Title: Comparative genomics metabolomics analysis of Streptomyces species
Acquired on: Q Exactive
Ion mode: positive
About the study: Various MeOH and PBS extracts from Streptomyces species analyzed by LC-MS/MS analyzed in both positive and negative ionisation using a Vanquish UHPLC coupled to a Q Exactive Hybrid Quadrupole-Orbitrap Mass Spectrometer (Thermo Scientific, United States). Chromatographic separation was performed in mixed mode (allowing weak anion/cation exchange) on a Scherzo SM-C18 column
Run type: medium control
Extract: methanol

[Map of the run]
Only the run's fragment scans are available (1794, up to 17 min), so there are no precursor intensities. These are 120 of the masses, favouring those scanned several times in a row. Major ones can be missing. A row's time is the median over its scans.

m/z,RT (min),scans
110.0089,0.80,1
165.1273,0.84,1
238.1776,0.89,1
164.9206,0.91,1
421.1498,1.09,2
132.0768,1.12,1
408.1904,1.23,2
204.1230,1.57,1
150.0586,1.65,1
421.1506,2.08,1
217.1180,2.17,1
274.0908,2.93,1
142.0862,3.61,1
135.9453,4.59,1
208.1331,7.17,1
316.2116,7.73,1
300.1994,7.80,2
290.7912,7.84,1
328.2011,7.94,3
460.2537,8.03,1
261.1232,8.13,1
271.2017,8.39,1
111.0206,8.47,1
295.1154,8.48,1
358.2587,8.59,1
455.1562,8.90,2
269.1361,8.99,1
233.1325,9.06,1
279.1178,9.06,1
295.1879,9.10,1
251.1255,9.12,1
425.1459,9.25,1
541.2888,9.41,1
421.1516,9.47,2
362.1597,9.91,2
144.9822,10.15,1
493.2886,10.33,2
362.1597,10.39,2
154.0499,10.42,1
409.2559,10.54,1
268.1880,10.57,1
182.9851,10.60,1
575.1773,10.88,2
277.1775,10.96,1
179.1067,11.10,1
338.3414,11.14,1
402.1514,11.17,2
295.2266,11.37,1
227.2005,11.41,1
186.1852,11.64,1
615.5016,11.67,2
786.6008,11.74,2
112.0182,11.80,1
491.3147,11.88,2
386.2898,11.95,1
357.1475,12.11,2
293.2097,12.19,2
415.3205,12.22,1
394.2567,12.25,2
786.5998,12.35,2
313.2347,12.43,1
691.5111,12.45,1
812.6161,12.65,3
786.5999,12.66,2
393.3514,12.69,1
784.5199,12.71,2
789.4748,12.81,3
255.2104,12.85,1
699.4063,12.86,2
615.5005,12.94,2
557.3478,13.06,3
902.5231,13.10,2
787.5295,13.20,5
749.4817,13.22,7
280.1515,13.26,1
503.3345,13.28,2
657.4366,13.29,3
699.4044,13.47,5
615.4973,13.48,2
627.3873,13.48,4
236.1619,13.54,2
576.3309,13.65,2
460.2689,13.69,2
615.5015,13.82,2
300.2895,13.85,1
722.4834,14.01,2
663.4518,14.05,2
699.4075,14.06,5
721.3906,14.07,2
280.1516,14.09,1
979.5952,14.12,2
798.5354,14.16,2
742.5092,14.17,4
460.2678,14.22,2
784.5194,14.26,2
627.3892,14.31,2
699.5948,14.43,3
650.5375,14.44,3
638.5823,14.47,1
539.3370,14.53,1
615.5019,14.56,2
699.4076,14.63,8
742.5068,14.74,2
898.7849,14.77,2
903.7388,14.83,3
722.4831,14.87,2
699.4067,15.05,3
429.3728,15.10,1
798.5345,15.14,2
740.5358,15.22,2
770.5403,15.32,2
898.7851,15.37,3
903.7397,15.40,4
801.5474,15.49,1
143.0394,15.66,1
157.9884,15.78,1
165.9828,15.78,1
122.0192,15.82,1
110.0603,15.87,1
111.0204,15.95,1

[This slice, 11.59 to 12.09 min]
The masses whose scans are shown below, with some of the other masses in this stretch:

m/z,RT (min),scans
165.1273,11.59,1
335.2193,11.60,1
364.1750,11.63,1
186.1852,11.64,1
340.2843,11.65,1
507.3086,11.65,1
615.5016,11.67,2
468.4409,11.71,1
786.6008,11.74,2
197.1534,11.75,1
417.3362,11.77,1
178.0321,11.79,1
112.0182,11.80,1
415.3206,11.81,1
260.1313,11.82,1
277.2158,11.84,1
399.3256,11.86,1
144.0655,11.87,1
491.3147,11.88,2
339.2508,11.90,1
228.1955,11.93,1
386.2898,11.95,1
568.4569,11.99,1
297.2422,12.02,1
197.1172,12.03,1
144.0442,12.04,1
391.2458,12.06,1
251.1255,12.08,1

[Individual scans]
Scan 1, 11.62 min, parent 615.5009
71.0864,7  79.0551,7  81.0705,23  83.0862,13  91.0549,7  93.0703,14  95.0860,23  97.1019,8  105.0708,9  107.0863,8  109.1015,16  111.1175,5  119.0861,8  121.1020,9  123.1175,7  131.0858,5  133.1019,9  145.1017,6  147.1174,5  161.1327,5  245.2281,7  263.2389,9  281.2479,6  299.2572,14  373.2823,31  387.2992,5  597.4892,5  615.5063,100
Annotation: Fragments with one fitting formula: 161.1327 C12H17+, 147.1174 C11H15+, 145.1017 C11H13+, 133.1019 C10H13+, 131.0858 C10H11+, 123.1175 C9H15+, 119.0861 C9H11+, 111.1175 C8H15+, 109.1015 C8H13+, 95.0860 C7H11+, 93.0703 C7H9+, 91.0549 C7H7+, 83.0862 C6H11+, 81.0705 C6H9+. Commonly read as 91.0549 (benzyl or tropylium), though other structures fit.

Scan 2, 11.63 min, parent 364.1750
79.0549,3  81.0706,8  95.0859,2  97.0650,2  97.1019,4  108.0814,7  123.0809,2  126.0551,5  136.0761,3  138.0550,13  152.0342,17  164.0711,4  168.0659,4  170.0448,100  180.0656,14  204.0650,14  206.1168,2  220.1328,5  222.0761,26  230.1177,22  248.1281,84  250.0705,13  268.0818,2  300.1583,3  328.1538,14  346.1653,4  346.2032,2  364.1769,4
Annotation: Likely formula C19H25NO6 ([M+H]+, ion C19H26NO6+). (p = 0.96).
Fragment ions:
  81.0706 C6H9+
  108.0814 C7H10N+
  126.0551 C6H8NO2+
  138.0550 C7H8NO2+
  152.0342 C7H6NO3+
  164.0711 C9H10NO2+
  170.0448 C7H8NO4+
  180.0656 C9H10NO3+
  204.0650 C11H10NO3+
  220.1328 C13H18NO2+
  222.0761 C11H12NO4+
  230.1177 C14H16NO2+
  248.1281 C14H18NO3+
  346.1653 C19H24NO5+ loss of H2O
  364.1769 precursor

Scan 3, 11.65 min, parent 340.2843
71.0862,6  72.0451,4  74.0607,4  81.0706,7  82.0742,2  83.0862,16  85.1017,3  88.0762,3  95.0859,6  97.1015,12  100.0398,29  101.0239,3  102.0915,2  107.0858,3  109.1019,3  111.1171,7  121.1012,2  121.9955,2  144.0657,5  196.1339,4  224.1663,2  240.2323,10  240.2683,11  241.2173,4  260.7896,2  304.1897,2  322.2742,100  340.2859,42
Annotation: Likely formula C20H37NO3 ([M+H]+, ion C20H38NO3+). (p = 0.87). Likely class: Fatty Acyls.
Fragment ions:
  71.0862 C5H11+
  72.0451 C3H6NO+
  81.0706 C6H9+
  83.0862 C6H11+
  95.0859 C7H11+
  97.1015 C7H13+
  100.0398 C4H6NO2+
  111.1171 C8H15+
  144.0657 C6H10NO3+
  240.2323 C15H30NO+
  240.2683 C16H34N+
  322.2742 C20H36NO2+ loss of H2O
  340.2859 precursor
Chance of each structure for C20H37NO3 [M+H]+:
  20% CCCCCCC=CCCCCCCCCNC(=O)CCC(=O)O (in silico)
  80% something else

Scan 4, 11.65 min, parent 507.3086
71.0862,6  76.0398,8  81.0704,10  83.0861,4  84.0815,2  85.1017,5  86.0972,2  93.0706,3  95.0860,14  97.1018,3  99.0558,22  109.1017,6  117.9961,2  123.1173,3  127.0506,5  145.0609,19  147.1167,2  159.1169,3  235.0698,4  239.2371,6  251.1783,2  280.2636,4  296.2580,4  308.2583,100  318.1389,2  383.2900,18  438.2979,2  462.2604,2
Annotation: Fragments with one fitting formula: 145.0609 C5H9N2O3+, 127.0506 C5H7N2O2+, 109.1017 C8H13+, 99.0558 C4H7N2O+, 95.0860 C7H11+, 81.0704 C6H9+, 76.0398 C2H6NO2+.

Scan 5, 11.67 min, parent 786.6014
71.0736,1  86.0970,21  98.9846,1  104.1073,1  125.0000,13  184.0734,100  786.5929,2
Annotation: [M+H]+ of PC 36:2, C44H84NO8P (rule-based lipid annotation).
Fragment ions:
  86.0970 C5H12N+
  125.0000 C2H6O4P+
  184.0734 C5H15NO4P+

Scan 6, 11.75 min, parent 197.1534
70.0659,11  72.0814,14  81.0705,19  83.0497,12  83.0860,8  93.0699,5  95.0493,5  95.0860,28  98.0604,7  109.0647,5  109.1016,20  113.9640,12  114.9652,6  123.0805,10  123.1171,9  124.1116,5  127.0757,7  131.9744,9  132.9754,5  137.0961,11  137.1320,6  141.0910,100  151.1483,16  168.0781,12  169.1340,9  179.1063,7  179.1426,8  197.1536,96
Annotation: Precursor ion composition C12H21O2+; no structure assigned.
Fragment ions:
  81.0705 C6H9+
  83.0497 C5H7O+
  83.0860 C6H11+
  93.0699 C7H9+
  95.0493 C6H7O+
  95.0860 C7H11+
  109.0647 C7H9O+ loss of C5H12O
  109.1016 C8H13+ loss of C4H8O2
  123.0805 C8H11O+ loss of C4H10O
  123.1171 C9H15+ loss of C3H6O2
  127.0757 C7H11O2+ loss of C5H10
  137.0961 C9H13O+ loss of C3H8O
  137.1320 C10H17+ loss of C2H4O2
  141.0910 C8H13O2+ loss of C4H8
  151.1483 C11H19+ loss of CH2O2
  179.1426 C12H19O+ loss of H2O
  197.1536 precursor

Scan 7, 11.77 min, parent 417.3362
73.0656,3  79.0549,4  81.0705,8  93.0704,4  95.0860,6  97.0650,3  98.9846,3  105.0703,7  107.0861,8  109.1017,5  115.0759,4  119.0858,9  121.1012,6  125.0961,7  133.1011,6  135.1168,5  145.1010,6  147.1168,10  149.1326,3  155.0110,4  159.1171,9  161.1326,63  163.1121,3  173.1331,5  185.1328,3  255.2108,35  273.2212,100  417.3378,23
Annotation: C27H44O3, seen as [M+H]+. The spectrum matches Tigogenin, C1C2OC3(CCC(C)CO3)C(C)C2C2(C)CCC3C(CCC4CC(O)CCC43C)C12 (MSI level 2). Class: Lipids and lipid-like molecules / Prenol lipids.
Fragment ions:
  79.0549 C6H7+
  81.0705 C6H9+
  93.0704 C7H9+
  95.0860 C7H11+
  105.0703 C8H9+
  107.0861 C8H11+
  109.1017 C8H13+
  119.0858 C9H11+
  121.1012 C9H13+
  125.0961 C8H13O+
  133.1011 C10H13+
  135.1168 C10H15+
  145.1010 C11H13+
  147.1168 C11H15+
  149.1326 C11H17+
  159.1171 C12H15+
  161.1326 C12H17+
  173.1331 C13H17+
  255.2108 C19H27+
  273.2212 C19H29O+
  417.3378 precursor

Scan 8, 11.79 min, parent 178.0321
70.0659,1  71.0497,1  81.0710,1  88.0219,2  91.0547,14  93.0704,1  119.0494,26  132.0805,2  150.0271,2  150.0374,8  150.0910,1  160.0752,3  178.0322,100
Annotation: Ion formula probably C9H8NOS+. Possibly formed in the source. (p = 0.61).
Fragment ions:
  91.0547 C7H7+ loss of C2HNOS
  119.0494 C8H7O+ loss of CHNS
  150.0374 C8H8NS+ loss of CO
  178.0322 precursor

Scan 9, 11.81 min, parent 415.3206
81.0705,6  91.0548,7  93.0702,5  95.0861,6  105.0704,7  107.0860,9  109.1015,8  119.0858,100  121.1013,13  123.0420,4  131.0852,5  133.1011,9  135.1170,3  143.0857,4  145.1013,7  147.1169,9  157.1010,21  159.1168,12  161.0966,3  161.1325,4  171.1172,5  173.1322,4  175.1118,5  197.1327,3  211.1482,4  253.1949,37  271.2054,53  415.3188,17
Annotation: Likely formula C27H42O3 ([M+H]+, ion C27H43O3+). (p = 0.80).
Fragment ions:
  81.0705 C6H9+
  91.0548 C7H7+
  93.0702 C7H9+
  95.0861 C7H11+
  105.0704 C8H9+
  107.0860 C8H11+
  109.1015 C8H13+
  119.0858 C9H11+
  121.1013 C9H13+
  131.0852 C10H11+
  133.1011 C10H13+
  143.0857 C11H11+
  145.1013 C11H13+
  147.1169 C11H15+
  157.1010 C12H13+
  159.1168 C12H15+
  161.1325 C12H17+
  171.1172 C13H15+
  175.1118 C12H15O+
  211.1482 C16H19+
  253.1949 C19H25+
  271.2054 C19H27O+
  415.3188 precursor
Chance of each structure for C27H42O3 [M+H]+:
  14% Smilagenone, CC1CCC2(OC1)OC1CC3C4CCC5CC(=O)CCC5(C)C4CCC3(C)C1C2C
  6% CC1CCC2(OC1)OC1C(=O)C3C4CCC5CCCCC5(C)C4CCC3(C)C1C2C
  4% CC1CCC2(OC1)OC1CC3C4CC(O)C5CC=CCC5(C)C4CCC3(C)C1C2C
  4% CC1CCC2(OC1)OC1CC3C4CCC5CCCCC5(C)C4C(=O)CC3(C)C1C2C
  72% something else

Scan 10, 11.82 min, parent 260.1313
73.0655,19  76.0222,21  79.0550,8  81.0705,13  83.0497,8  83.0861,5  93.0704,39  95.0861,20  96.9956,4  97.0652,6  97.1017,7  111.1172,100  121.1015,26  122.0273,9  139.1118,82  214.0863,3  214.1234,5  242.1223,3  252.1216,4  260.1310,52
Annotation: Composition C12H22NO3S+; not identified further. (p = 1.00). Likely class: Carboxylic acids and derivatives.
Fragment ions:
  73.0655 C4H9O+
  76.0222 C2H6NS+
  79.0550 C6H7+
  81.0705 C6H9+
  83.0497 C5H7O+
  83.0861 C6H11+
  93.0704 C7H9+
  95.0861 C7H11+
  96.9956 CH5O3S+
  97.0652 C6H9O+
  97.1017 C7H13+
  111.1172 C8H15+
  121.1015 C9H13+
  122.0273 C3H8NO2S+
  139.1118 C9H15O+
  260.1310 precursor

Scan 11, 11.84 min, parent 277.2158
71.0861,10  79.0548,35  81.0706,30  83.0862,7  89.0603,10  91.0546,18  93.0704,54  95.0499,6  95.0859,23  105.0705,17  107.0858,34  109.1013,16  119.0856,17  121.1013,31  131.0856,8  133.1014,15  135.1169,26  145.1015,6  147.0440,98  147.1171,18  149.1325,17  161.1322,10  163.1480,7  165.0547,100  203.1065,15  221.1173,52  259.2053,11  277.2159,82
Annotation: Composition C18H29O2+; not identified further. (p = 1.00).
Fragment ions:
  71.0861 C5H11+
  79.0548 C6H7+
  81.0706 C6H9+
  83.0862 C6H11+
  91.0546 C7H7+
  93.0704 C7H9+
  95.0499 C6H7O+
  95.0859 C7H11+
  105.0705 C8H9+
  107.0858 C8H11+
  109.1013 C8H13+
  119.0856 C9H11+
  121.1013 C9H13+
  131.0856 C10H11+
  133.1014 C10H13+
  135.1169 C10H15+
  145.1015 C11H13+
  147.1171 C11H15+
  149.1325 C11H17+
  161.1322 C12H17+
  163.1480 C12H19+
  259.2053 C18H27O+ loss of H2O
  277.2159 precursor

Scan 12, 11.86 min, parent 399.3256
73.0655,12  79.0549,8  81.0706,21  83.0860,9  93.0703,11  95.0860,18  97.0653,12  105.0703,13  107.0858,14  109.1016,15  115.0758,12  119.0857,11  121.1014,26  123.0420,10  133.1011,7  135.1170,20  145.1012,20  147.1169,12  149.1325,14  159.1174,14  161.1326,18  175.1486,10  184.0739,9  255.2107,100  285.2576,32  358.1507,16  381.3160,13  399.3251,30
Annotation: Composition C27H43O2+; not identified further. (p = 1.00). Likely class: Prenol lipids.
Fragment ions:
  73.0655 C4H9O+
  79.0549 C6H7+
  81.0706 C6H9+
  83.0860 C6H11+
  93.0703 C7H9+
  95.0860 C7H11+
  97.0653 C6H9O+
  105.0703 C8H9+
  107.0858 C8H11+
  109.1016 C8H13+
  115.0758 C6H11O2+
  119.0857 C9H11+
  121.1014 C9H13+
  133.1011 C10H13+
  135.1170 C10H15+
  145.1012 C11H13+
  147.1169 C11H15+
  149.1325 C11H17+
  159.1174 C12H15+
  161.1326 C12H17+
  175.1486 C13H19+
  255.2107 C19H27+
  285.2576 C21H33+
  381.3160 C27H41O+ loss of H2O
  399.3251 precursor

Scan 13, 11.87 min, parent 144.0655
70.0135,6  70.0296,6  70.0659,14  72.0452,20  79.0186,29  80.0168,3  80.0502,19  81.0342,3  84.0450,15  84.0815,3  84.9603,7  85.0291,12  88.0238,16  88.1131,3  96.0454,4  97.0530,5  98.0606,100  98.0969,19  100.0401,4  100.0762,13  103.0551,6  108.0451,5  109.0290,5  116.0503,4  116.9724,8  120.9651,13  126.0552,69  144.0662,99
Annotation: Composition C6H10NO3+; not identified further. (p = 0.98).
Fragment ions:
  70.0296 C3H4NO+ loss of C3H6O2
  70.0659 C4H8N+ loss of C2H2O3
  72.0452 C3H6NO+ loss of C3H4O2
  79.0186 C5H3O+
  80.0502 C5H6N+ loss of CH2O2 + H2O
  84.0450 C4H6NO+ loss of C2H4O2
  85.0291 C4H5O2+ loss of C2H5NO
  96.0454 C5H6NO+ loss of CH4O2
  98.0606 C5H8NO+ loss of CH2O2
  100.0762 C5H10NO+ loss of CO2
  108.0451 C6H6NO+ loss of 2 H2O
  109.0290 C6H5O2+ loss of H2O + NH3
  126.0552 C6H8NO2+ loss of H2O
  144.0662 precursor

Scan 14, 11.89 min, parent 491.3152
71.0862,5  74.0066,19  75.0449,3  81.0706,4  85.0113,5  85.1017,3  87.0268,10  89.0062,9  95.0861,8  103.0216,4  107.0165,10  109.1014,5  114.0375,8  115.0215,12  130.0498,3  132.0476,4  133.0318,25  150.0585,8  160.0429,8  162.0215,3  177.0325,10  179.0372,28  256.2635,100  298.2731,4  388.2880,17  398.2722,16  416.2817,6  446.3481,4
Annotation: Likely formula C24H46N2O6S ([M+H]+, ion C24H47N2O6S+). (p = 0.91). Likely class: Carboxylic acids and derivatives.
Fragment ions:
  71.0862 C5H11+
  74.0066 C2H4NS+
  85.0113 C4H5S+
  87.0268 C4H7S+
  89.0062 C3H5OS+
  95.0861 C7H11+
  107.0165 C3H7O2S+
  109.1014 C8H13+
  114.0375 C5H8NS+
  115.0215 C5H7OS+
  132.0476 C5H10NOS+
  133.0318 C5H9O2S+
  150.0585 C5H12NO2S+
  160.0429 C6H10NO2S+
  177.0325 C5H9N2O3S+
  179.0372 C6H11O4S+
  256.2635 C16H34NO+
  388.2880 C21H42NO3S+
  398.2722 C22H40NO3S+ loss of C2H7NO3
Chance of each structure for C24H46N2O6S [M+H]+:
  21% CCCCCCCCCCCCCCCC(=O)NC(CSCC(O)CO)C(=O)NCC(=O)O (in silico)
  79% something else

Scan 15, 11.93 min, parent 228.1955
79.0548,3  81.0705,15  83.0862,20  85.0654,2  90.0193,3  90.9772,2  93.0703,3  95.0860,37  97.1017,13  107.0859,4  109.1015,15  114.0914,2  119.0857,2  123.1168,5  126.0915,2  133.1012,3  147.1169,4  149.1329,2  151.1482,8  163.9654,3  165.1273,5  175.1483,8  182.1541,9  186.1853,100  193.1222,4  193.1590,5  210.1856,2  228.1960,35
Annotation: Likely formula C13H25NO2 ([M+H]+, ion C13H26NO2+). (p = 0.83).
Fragment ions:
  81.0705 C6H9+
  83.0862 C6H11+
  95.0860 C7H11+
  97.1017 C7H13+
  109.1015 C8H13+
  123.1168 C9H15+
  151.1482 C11H19+ loss of C2H7NO2
  165.1273 C11H17O+
  175.1483 C13H19+ loss of 2 H2O + NH3
  182.1541 C11H20NO+ loss of C2H6O
  186.1853 C11H24NO+ loss of C2H2O
  193.1590 C13H21O+ loss of H2O + NH3
  228.1960 precursor

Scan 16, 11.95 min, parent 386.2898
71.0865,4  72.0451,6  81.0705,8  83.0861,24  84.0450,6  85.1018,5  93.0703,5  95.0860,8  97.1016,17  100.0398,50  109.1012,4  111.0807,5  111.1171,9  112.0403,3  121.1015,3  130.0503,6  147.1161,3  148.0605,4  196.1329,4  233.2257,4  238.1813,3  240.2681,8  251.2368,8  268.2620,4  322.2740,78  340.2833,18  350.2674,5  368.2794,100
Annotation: Likely formula C21H39NO5 ([M+H]+, ion C21H40NO5+). (p = 0.99).
Fragment ions:
  72.0451 C3H6NO+
  81.0705 C6H9+
  83.0861 C6H11+
  84.0450 C4H6NO+
  85.1018 C6H13+
  93.0703 C7H9+
  95.0860 C7H11+
  97.1016 C7H13+
  100.0398 C4H6NO2+
  111.0807 C7H11O+
  111.1171 C8H15+
  130.0503 C5H8NO3+
  251.2368 C17H31O+
  322.2740 C20H36NO2+ loss of CH2O2 + H2O
  368.2794 C21H38NO4+ loss of H2O

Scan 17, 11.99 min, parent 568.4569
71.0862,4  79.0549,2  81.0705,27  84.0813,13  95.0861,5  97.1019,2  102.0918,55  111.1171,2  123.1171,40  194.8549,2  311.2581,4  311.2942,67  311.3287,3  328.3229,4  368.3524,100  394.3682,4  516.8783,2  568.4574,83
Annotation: Likely formula C33H61NO6 ([M+H]+, ion C33H62NO6+). (p = 0.97). Likely class: Fatty Acyls.
Fragment ions:
  81.0705 C6H9+
  84.0813 C5H10N+
  95.0861 C7H11+
  102.0918 C5H12NO+
  123.1171 C9H15+
  311.2942 C20H39O2+
  368.3524 C23H46NO2+
  394.3682 C25H48NO2+
  568.4574 precursor
Chance of each structure for C33H61NO6 [M+H]+:
  22% CCCCCCCCCCCCCCCCCC(=O)OCCN1C(C)(C)CC(OC(=O)CCC(=O)O)CC1(C)C (in silico)
  78% something else

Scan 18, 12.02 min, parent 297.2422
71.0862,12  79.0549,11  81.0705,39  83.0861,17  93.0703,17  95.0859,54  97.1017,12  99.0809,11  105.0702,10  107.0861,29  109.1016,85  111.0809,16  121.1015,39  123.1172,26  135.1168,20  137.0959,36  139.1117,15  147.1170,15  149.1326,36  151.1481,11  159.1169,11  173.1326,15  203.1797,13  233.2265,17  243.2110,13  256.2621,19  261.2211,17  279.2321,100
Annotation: Composition C18H33O3+; not identified further. (p = 1.00).
Fragment ions:
  71.0862 C5H11+
  79.0549 C6H7+
  81.0705 C6H9+
  83.0861 C6H11+
  93.0703 C7H9+
  95.0859 C7H11+
  97.1017 C7H13+
  99.0809 C6H11O+
  105.0702 C8H9+
  107.0861 C8H11+
  109.1016 C8H13+
  111.0809 C7H11O+
  121.1015 C9H13+
  123.1172 C9H15+
  135.1168 C10H15+
  137.0959 C9H13O+
  139.1117 C9H15O+
  147.1170 C11H15+
  149.1326 C11H17+
  151.1481 C11H19+
  159.1169 C12H15+
  203.1797 C15H23+
  233.2265 C17H29+ loss of CH2O2 + H2O
  243.2110 C18H27+ loss of 3 H2O
  261.2211 C18H29O+ loss of 2 H2O
  279.2321 C18H31O2+ loss of H2O

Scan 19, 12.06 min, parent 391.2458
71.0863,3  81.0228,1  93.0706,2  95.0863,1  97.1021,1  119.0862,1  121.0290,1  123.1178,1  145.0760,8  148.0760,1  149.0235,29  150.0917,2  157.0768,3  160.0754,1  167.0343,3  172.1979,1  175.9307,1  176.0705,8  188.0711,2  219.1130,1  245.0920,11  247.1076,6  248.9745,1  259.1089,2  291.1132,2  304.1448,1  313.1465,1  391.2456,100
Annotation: Fragments with one fitting formula: 157.0768 C10H9N2+, 150.0917 C9H12NO+, 145.0760 C9H9N2+.

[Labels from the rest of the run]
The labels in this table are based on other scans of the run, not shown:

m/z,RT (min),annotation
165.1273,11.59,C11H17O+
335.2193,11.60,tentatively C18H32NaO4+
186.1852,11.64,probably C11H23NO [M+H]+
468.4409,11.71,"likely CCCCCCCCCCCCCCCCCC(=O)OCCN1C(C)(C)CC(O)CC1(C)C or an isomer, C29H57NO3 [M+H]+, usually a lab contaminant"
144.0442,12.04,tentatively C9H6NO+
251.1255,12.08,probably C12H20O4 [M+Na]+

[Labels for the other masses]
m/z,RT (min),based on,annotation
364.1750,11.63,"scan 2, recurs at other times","probably C19H25NO6 [M+H]+ (perhaps background, or a peak's tail)"
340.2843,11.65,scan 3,probably C20H37NO3 [M+H]+
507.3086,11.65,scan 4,unassigned
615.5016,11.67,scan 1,unassigned
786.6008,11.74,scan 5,"PC 36:2, C44H84NO8P [M+H]+"
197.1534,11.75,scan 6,C12H21O2+
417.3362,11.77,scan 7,"putatively Tigogenin, C27H44O3 [M+H]+"
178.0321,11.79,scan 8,tentatively C9H8NOS+
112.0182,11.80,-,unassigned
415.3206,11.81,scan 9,probably C27H42O3 [M+H]+
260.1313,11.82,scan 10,C12H22NO3S+
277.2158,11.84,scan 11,C18H29O2+
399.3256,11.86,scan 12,C27H43O2+
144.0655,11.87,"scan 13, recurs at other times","C6H10NO3+ (perhaps background, or a peak's tail)"
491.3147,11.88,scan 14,probably C24H46N2O6S [M+H]+
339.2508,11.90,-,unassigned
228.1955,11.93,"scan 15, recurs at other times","probably C13H25NO2 [M+H]+ (perhaps background, or a peak's tail)"
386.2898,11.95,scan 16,probably C21H39NO5 [M+H]+
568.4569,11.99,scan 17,probably C33H61NO6 [M+H]+
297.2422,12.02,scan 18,C18H33O3+
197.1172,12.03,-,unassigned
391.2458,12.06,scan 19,unassigned